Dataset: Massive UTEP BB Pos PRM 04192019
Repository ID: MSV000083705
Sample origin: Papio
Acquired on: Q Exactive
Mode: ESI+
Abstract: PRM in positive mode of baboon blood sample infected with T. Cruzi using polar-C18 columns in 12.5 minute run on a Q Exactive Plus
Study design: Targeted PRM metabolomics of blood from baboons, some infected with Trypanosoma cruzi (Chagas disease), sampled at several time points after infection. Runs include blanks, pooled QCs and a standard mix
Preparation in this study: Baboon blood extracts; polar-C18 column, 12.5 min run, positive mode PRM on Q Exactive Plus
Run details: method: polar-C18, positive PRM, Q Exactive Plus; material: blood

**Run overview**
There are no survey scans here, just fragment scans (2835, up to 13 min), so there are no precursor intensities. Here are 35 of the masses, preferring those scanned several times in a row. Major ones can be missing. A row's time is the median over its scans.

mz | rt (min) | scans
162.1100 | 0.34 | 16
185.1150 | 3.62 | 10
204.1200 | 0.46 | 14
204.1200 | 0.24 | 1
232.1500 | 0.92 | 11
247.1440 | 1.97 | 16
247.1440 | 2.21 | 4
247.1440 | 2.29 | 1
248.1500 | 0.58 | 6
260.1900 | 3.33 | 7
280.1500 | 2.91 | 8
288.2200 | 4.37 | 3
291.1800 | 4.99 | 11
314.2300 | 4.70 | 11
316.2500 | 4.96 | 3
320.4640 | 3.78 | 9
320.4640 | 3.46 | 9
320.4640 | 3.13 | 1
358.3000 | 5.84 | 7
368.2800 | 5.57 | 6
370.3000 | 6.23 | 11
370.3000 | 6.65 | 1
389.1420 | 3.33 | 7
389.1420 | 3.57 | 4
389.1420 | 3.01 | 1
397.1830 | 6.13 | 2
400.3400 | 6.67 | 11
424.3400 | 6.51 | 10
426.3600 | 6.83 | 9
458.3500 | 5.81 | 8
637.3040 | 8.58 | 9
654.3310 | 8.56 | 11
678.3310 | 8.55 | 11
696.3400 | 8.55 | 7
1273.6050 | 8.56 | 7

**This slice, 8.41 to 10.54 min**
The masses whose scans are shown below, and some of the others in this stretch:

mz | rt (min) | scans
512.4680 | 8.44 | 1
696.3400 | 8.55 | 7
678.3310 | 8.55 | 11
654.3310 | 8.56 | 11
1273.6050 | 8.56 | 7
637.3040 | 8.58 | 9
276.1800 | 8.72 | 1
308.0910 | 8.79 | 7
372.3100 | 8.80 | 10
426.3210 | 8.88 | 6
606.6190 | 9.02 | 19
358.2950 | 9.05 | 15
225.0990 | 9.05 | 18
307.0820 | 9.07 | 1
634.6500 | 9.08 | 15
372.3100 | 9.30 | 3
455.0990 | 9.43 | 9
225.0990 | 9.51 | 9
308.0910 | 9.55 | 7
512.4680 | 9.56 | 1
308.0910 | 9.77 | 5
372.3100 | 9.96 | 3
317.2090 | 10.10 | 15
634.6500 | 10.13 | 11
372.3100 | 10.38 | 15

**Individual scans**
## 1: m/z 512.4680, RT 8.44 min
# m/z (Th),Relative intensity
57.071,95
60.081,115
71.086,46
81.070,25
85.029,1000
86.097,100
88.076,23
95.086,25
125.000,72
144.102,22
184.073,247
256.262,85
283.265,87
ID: CAR 24:0, C31H61NO4, [M+H]+; acylcarnitine by its class-specific fragments. Branching and the place of the chain on the backbone are not determined.
Peaks: m/z 57.071 C4H9+ | m/z 60.081 C3H10N+ | m/z 71.086 C5H11+ | m/z 85.029 C4H5O2+ | m/z 86.097 C5H12N+ | m/z 283.265 C18H35O2+

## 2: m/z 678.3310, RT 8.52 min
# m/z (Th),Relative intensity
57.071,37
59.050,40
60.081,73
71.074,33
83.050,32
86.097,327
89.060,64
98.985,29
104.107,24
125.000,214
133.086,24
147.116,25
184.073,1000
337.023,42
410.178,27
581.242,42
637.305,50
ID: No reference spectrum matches. No confident formula. Fragments with one fitting formula: 89.060 C4H9O2+, 86.097 C5H12N+, 60.081 C3H10N+.

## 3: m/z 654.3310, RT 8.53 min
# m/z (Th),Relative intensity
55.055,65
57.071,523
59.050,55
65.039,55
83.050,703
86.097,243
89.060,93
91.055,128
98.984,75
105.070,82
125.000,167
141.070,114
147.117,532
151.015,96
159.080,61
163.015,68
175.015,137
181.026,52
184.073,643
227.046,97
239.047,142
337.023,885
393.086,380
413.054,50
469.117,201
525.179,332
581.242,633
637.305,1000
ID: Ion formula probably C33H54NO8P2+.
Peaks: m/z 55.055 C4H7+ | m/z 57.071 C4H9+ | m/z 59.050 C3H7O+ | m/z 65.039 C5H5+ | m/z 83.050 C5H7O+ | m/z 91.055 C7H7+ | m/z 98.984 H4O4P+ | m/z 105.070 C8H9+ | m/z 125.000 C2H6O4P+ | m/z 141.070 C11H9+ | m/z 147.117 C11H15+ | m/z 151.015 C4H8O4P+ | m/z 159.080 C11H11O+ | m/z 163.015 C5H8O4P+ | m/z 175.015 C6H8O4P+ | m/z 181.026 C5H10O5P+ | m/z 227.046 C10H12O4P+ | m/z 393.086 C15H23O8P2+ | m/z 413.054 C17H19O8P2+ | m/z 469.117 C21H27O8P2+ (C12H27N lost) | m/z 525.179 C25H35O8P2+ (C8H19N lost) | m/z 581.242 C29H43O8P2+ (C4H11N lost) | m/z 637.305 C33H51O8P2+ (NH3 lost)

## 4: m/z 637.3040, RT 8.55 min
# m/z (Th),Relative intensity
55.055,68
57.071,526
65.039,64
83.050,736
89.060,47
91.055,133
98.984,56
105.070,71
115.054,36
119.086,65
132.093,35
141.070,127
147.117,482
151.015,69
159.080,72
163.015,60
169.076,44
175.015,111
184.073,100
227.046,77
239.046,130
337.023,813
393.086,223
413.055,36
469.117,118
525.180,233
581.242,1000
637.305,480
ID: Ion formula probably C33H51O8P2+.
Peaks: m/z 55.055 C4H7+ | m/z 57.071 C4H9+ | m/z 65.039 C5H5+ | m/z 83.050 C5H7O+ | m/z 91.055 C7H7+ | m/z 98.984 H4O4P+ | m/z 105.070 C8H9+ | m/z 119.086 C9H11+ | m/z 141.070 C11H9+ | m/z 147.117 C11H15+ | m/z 151.015 C4H8O4P+ | m/z 159.080 C11H11O+ | m/z 163.015 C5H8O4P+ | m/z 175.015 C6H8O4P+ | m/z 227.046 C10H12O4P+ | m/z 393.086 C15H23O8P2+ | m/z 469.117 C21H27O8P2+ (C12H24 lost) | m/z 525.180 C25H35O8P2+ (C8H16 lost) | m/z 581.242 C29H43O8P2+ (C4H8 lost) | m/z 637.305 C33H51O8P2+ precursor

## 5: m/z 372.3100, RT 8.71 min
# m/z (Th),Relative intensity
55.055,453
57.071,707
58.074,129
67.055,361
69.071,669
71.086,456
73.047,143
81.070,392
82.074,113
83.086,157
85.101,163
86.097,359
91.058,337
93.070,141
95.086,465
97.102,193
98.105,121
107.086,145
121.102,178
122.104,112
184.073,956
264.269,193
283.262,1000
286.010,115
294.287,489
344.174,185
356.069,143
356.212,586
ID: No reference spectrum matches. No confident formula. Fragments with one fitting formula: 121.102 C9H13+, 107.086 C8H11+, 97.102 C7H13+, 95.086 C7H11+, 86.097 C5H12N+, 85.101 C6H13+, 83.086 C6H11+, 81.070 C6H9+, 71.086 C5H11+, 69.071 C5H9+, 67.055 C5H7+, 57.071 C4H9+, 55.055 C4H7+.

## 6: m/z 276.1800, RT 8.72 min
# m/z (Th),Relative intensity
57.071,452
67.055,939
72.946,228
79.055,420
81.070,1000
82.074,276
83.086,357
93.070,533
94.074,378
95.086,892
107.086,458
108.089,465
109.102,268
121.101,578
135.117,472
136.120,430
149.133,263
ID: Ion formula probably C13H26NO5+.
Peaks: m/z 57.071 C4H9+ | m/z 67.055 C5H7+ | m/z 79.055 C6H7+ | m/z 81.070 C6H9+ (C7H17NO5 lost) | m/z 83.086 C6H11+ (C7H15NO5 lost) | m/z 93.070 C7H9+ | m/z 95.086 C7H11+ (C6H15NO5 lost) | m/z 107.086 C8H11+ | m/z 109.102 C8H13+ (C5H13NO5 lost) | m/z 121.101 C9H13+ | m/z 135.117 C10H15+ | m/z 149.133 C11H17+

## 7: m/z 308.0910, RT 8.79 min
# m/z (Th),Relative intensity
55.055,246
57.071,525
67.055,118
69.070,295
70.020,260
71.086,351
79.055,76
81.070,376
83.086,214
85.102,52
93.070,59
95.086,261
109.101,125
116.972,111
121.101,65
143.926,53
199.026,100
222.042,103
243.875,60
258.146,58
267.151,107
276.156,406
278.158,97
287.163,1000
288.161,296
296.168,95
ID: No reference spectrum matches. No confident formula. Fragments with one fitting formula: 95.086 C7H11+, 93.070 C7H9+, 85.102 C6H13+, 83.086 C6H11+, 81.070 C6H9+, 79.055 C6H7+, 71.086 C5H11+, 69.070 C5H9+, 67.055 C5H7+, 57.071 C4H9+, 55.055 C4H7+.

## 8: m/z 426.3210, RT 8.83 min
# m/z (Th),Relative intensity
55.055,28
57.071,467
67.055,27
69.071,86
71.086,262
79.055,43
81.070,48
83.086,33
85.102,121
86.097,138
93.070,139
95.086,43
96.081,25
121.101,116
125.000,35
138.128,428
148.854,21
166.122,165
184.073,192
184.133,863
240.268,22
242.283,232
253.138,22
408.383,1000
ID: Ion formula C24H44NO5+; adduct and structure open. A better scan would help confirm this.
Peaks: m/z 57.071 C4H9+ | m/z 69.071 C5H9+ | m/z 71.086 C5H11+ | m/z 79.055 C6H7+ | m/z 81.070 C6H9+ | m/z 85.102 C6H13+ | m/z 86.097 C5H12N+ | m/z 93.070 C7H9+ | m/z 95.086 C7H11+ | m/z 121.101 C9H13+ | m/z 138.128 C9H16N+ | m/z 166.122 C10H16NO+ | m/z 184.133 C10H18NO2+ | m/z 242.283 C16H36N+ (C8H8O5 lost)

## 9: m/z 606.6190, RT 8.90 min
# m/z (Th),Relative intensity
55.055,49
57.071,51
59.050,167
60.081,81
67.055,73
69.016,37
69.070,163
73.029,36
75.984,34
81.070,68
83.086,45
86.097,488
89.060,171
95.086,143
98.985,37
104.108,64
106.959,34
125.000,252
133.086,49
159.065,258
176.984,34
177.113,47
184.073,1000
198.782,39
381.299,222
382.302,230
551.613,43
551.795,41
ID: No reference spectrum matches. No confident formula. Fragments with one fitting formula: 104.108 C5H14NO+, 95.086 C7H11+, 89.060 C4H9O2+, 86.097 C5H12N+, 81.070 C6H9+, 69.070 C5H9+, 67.055 C5H7+, 60.081 C3H10N+, 59.050 C3H7O+, 57.071 C4H9+.

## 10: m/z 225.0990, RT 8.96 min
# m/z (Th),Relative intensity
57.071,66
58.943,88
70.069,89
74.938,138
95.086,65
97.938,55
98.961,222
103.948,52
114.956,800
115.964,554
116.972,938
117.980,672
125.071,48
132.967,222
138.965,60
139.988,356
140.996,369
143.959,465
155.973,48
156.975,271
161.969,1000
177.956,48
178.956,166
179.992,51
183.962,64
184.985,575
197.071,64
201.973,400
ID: Likely inorganic or metal-containing ion. A better scan would help confirm this.

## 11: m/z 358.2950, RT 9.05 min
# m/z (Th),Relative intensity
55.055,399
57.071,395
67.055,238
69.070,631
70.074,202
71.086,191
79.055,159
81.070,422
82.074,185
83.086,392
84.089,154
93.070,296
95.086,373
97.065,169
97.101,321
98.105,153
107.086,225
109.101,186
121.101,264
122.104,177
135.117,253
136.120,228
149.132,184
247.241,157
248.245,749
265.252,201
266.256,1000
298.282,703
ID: Ion formula probably C20H40NO4+. A better scan would help confirm this.
Peaks: m/z 55.055 C4H7+ | m/z 57.071 C4H9+ | m/z 67.055 C5H7+ | m/z 69.070 C5H9+ | m/z 71.086 C5H11+ | m/z 79.055 C6H7+ | m/z 81.070 C6H9+ | m/z 83.086 C6H11+ | m/z 93.070 C7H9+ | m/z 95.086 C7H11+ | m/z 97.065 C6H9O+ | m/z 97.101 C7H13+ | m/z 107.086 C8H11+ | m/z 109.101 C8H13+ | m/z 121.101 C9H13+ | m/z 135.117 C10H15+ | m/z 149.132 C11H17+ | m/z 247.241 C18H31+ | m/z 265.252 C18H33O+ (C2H7NO3 lost)

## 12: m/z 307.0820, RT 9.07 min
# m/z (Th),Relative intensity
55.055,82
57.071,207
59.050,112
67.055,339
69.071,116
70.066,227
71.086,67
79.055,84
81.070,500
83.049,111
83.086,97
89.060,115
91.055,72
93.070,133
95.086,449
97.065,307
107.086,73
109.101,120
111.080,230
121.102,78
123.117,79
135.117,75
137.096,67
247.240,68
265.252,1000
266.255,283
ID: Ion formula probably C16H11N4O3+. This spectrum alone may not be enough to confirm it.

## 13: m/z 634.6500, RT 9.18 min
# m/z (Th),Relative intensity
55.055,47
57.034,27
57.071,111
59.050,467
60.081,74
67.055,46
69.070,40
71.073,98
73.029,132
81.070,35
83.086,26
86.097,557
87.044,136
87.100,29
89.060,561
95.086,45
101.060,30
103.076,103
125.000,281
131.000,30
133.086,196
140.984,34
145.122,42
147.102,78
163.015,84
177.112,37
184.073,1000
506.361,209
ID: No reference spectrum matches. No confident formula. Fragments with one fitting formula: 89.060 C4H9O2+, 87.044 C4H7O2+, 86.097 C5H12N+, 73.029 C3H5O2+, 60.081 C3H10N+, 59.050 C3H7O+, 57.071 C4H9+.

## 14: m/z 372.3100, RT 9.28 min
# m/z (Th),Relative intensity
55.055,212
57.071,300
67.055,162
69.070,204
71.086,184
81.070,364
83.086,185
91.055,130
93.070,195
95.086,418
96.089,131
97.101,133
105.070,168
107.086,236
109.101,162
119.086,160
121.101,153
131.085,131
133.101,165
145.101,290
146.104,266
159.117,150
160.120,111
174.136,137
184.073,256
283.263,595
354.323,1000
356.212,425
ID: Ion formula probably C21H42NO4+.
Peaks: m/z 55.055 C4H7+ | m/z 57.071 C4H9+ | m/z 67.055 C5H7+ | m/z 69.070 C5H9+ | m/z 71.086 C5H11+ | m/z 81.070 C6H9+ | m/z 83.086 C6H11+ | m/z 91.055 C7H7+ | m/z 93.070 C7H9+ | m/z 95.086 C7H11+ | m/z 97.101 C7H13+ | m/z 105.070 C8H9+ | m/z 107.086 C8H11+ | m/z 109.101 C8H13+ | m/z 119.086 C9H11+ | m/z 121.101 C9H13+ | m/z 131.085 C10H11+ | m/z 133.101 C10H13+ | m/z 145.101 C11H13+ | m/z 159.117 C12H15+ | m/z 283.263 C18H35O2+ (C3H7NO2 lost)

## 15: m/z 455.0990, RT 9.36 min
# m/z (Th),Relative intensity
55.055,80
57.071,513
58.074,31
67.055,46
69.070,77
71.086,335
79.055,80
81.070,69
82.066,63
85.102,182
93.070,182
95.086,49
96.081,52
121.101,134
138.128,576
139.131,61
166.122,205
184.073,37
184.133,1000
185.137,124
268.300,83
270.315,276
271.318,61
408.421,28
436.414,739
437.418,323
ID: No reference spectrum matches. No confident formula. Fragments with one fitting formula: 121.101 C9H13+, 96.081 C6H10N+, 93.070 C7H9+, 85.102 C6H13+, 82.066 C5H8N+, 81.070 C6H9+, 79.055 C6H7+, 71.086 C5H11+, 69.070 C5H9+, 57.071 C4H9+, 55.055 C4H7+.

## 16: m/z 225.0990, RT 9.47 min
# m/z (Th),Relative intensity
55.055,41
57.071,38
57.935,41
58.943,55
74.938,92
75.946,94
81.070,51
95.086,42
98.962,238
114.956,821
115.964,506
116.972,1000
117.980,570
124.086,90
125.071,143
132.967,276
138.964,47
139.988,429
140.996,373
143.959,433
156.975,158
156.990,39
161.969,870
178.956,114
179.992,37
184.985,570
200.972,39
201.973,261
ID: Likely inorganic or metal-containing ion. A better scan would help confirm this.

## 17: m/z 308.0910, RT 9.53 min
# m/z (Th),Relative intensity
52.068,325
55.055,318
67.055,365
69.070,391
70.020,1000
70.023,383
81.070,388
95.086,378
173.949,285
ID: Ion formula probably C18H14NO4+. A better scan would help confirm this.

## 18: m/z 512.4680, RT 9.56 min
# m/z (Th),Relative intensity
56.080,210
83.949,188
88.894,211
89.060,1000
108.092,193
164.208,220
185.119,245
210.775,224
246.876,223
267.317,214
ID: Ion formula probably C31H62NO4+.

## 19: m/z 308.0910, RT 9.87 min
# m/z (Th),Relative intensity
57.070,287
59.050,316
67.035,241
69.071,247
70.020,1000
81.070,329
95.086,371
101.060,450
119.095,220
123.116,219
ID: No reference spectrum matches. No confident formula. Fragments with one fitting formula: 95.086 C7H11+, 81.070 C6H9+, 69.071 C5H9+, 59.050 C3H7O+, 57.070 C4H9+.

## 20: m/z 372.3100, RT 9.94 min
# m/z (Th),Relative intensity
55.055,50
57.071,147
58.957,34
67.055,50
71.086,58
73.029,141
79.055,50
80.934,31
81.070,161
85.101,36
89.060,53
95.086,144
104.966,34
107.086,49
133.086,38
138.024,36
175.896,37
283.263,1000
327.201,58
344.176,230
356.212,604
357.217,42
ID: Ion formula probably C21H42NO4+.
Peaks: m/z 55.055 C4H7+ | m/z 57.071 C4H9+ | m/z 67.055 C5H7+ | m/z 71.086 C5H11+ | m/z 73.029 C3H5O2+ | m/z 79.055 C6H7+ | m/z 81.070 C6H9+ | m/z 95.086 C7H11+ | m/z 107.086 C8H11+ | m/z 283.263 C18H35O2+ (C3H7NO2 lost)

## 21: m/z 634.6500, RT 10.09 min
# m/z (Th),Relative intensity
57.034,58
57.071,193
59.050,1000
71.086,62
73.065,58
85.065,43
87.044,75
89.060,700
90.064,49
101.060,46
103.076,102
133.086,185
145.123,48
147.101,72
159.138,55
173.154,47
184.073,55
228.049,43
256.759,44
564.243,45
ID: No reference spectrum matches. No confident formula. Fragments with one fitting formula: 89.060 C4H9O2+, 87.044 C4H7O2+, 71.086 C5H11+, 59.050 C3H7O+, 57.071 C4H9+, 57.034 C3H5O+.

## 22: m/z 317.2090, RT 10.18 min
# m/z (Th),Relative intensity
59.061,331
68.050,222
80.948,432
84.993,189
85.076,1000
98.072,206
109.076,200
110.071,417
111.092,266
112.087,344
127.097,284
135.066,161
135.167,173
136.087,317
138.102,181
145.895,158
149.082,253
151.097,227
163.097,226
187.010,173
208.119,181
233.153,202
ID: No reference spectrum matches. No confident formula. Fragments with one fitting formula: 111.092 C6H11N2+, 109.076 C6H9N2+, 85.076 C4H9N2+, 68.050 C4H6N+, 59.061 C2H7N2+.

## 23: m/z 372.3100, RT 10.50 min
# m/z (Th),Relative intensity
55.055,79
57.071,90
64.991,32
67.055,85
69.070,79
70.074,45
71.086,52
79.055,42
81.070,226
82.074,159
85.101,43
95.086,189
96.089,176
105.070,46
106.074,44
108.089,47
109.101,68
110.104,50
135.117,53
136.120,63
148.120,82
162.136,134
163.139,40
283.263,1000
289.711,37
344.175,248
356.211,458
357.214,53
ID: Ion formula probably C21H42NO4+.
Peaks: m/z 55.055 C4H7+ | m/z 57.071 C4H9+ | m/z 67.055 C5H7+ | m/z 69.070 C5H9+ | m/z 71.086 C5H11+ | m/z 79.055 C6H7+ | m/z 81.070 C6H9+ | m/z 85.101 C6H13+ | m/z 95.086 C7H11+ | m/z 105.070 C8H9+ | m/z 109.101 C8H13+ | m/z 135.117 C10H15+ | m/z 283.263 C18H35O2+ (C3H7NO2 lost)

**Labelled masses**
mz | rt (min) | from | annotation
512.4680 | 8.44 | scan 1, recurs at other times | CAR 24:0, C31H61NO4 [M+H]+ (perhaps background, or a peak's tail)
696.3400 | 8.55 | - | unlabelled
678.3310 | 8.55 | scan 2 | unlabelled
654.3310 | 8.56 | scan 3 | tentatively C33H54NO8P2+
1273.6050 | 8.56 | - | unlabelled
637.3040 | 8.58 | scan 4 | tentatively C33H51O8P2+
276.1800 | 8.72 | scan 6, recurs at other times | tentatively C13H26NO5+ (perhaps background, or a peak's tail)
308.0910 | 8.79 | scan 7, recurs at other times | unlabelled (perhaps background, or a peak's tail)
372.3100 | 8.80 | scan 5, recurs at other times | unlabelled (perhaps background, or a peak's tail)
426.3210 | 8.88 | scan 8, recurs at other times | probably C24H44NO5+ (perhaps background, or a peak's tail)
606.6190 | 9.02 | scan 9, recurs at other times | unlabelled (perhaps background, or a peak's tail)
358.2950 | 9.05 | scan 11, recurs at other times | tentatively C20H40NO4+ (perhaps background, or a peak's tail)
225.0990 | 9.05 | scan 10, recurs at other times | probably an inorganic or metal-containing ion (perhaps background, or a peak's tail)
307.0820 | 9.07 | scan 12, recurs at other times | tentatively C16H11N4O3+ (perhaps background, or a peak's tail)
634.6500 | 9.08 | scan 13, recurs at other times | unlabelled (perhaps background, or a peak's tail)
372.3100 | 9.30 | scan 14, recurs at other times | tentatively C21H42NO4+ (perhaps background, or a peak's tail)
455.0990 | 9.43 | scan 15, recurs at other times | unlabelled (perhaps background, or a peak's tail)
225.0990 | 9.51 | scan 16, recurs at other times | probably an inorganic or metal-containing ion (perhaps background, or a peak's tail)
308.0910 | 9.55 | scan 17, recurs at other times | tentatively C18H14NO4+ (perhaps background, or a peak's tail)
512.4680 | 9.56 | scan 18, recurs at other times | tentatively C31H62NO4+ (perhaps background, or a peak's tail)
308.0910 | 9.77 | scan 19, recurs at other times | unlabelled (perhaps background, or a peak's tail)
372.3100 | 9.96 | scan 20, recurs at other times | tentatively C21H42NO4+ (perhaps background, or a peak's tail)
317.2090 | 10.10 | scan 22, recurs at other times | unlabelled (perhaps background, or a peak's tail)
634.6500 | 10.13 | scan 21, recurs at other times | unlabelled (perhaps background, or a peak's tail)
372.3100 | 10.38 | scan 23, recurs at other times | tentatively C21H42NO4+ (perhaps background, or a peak's tail)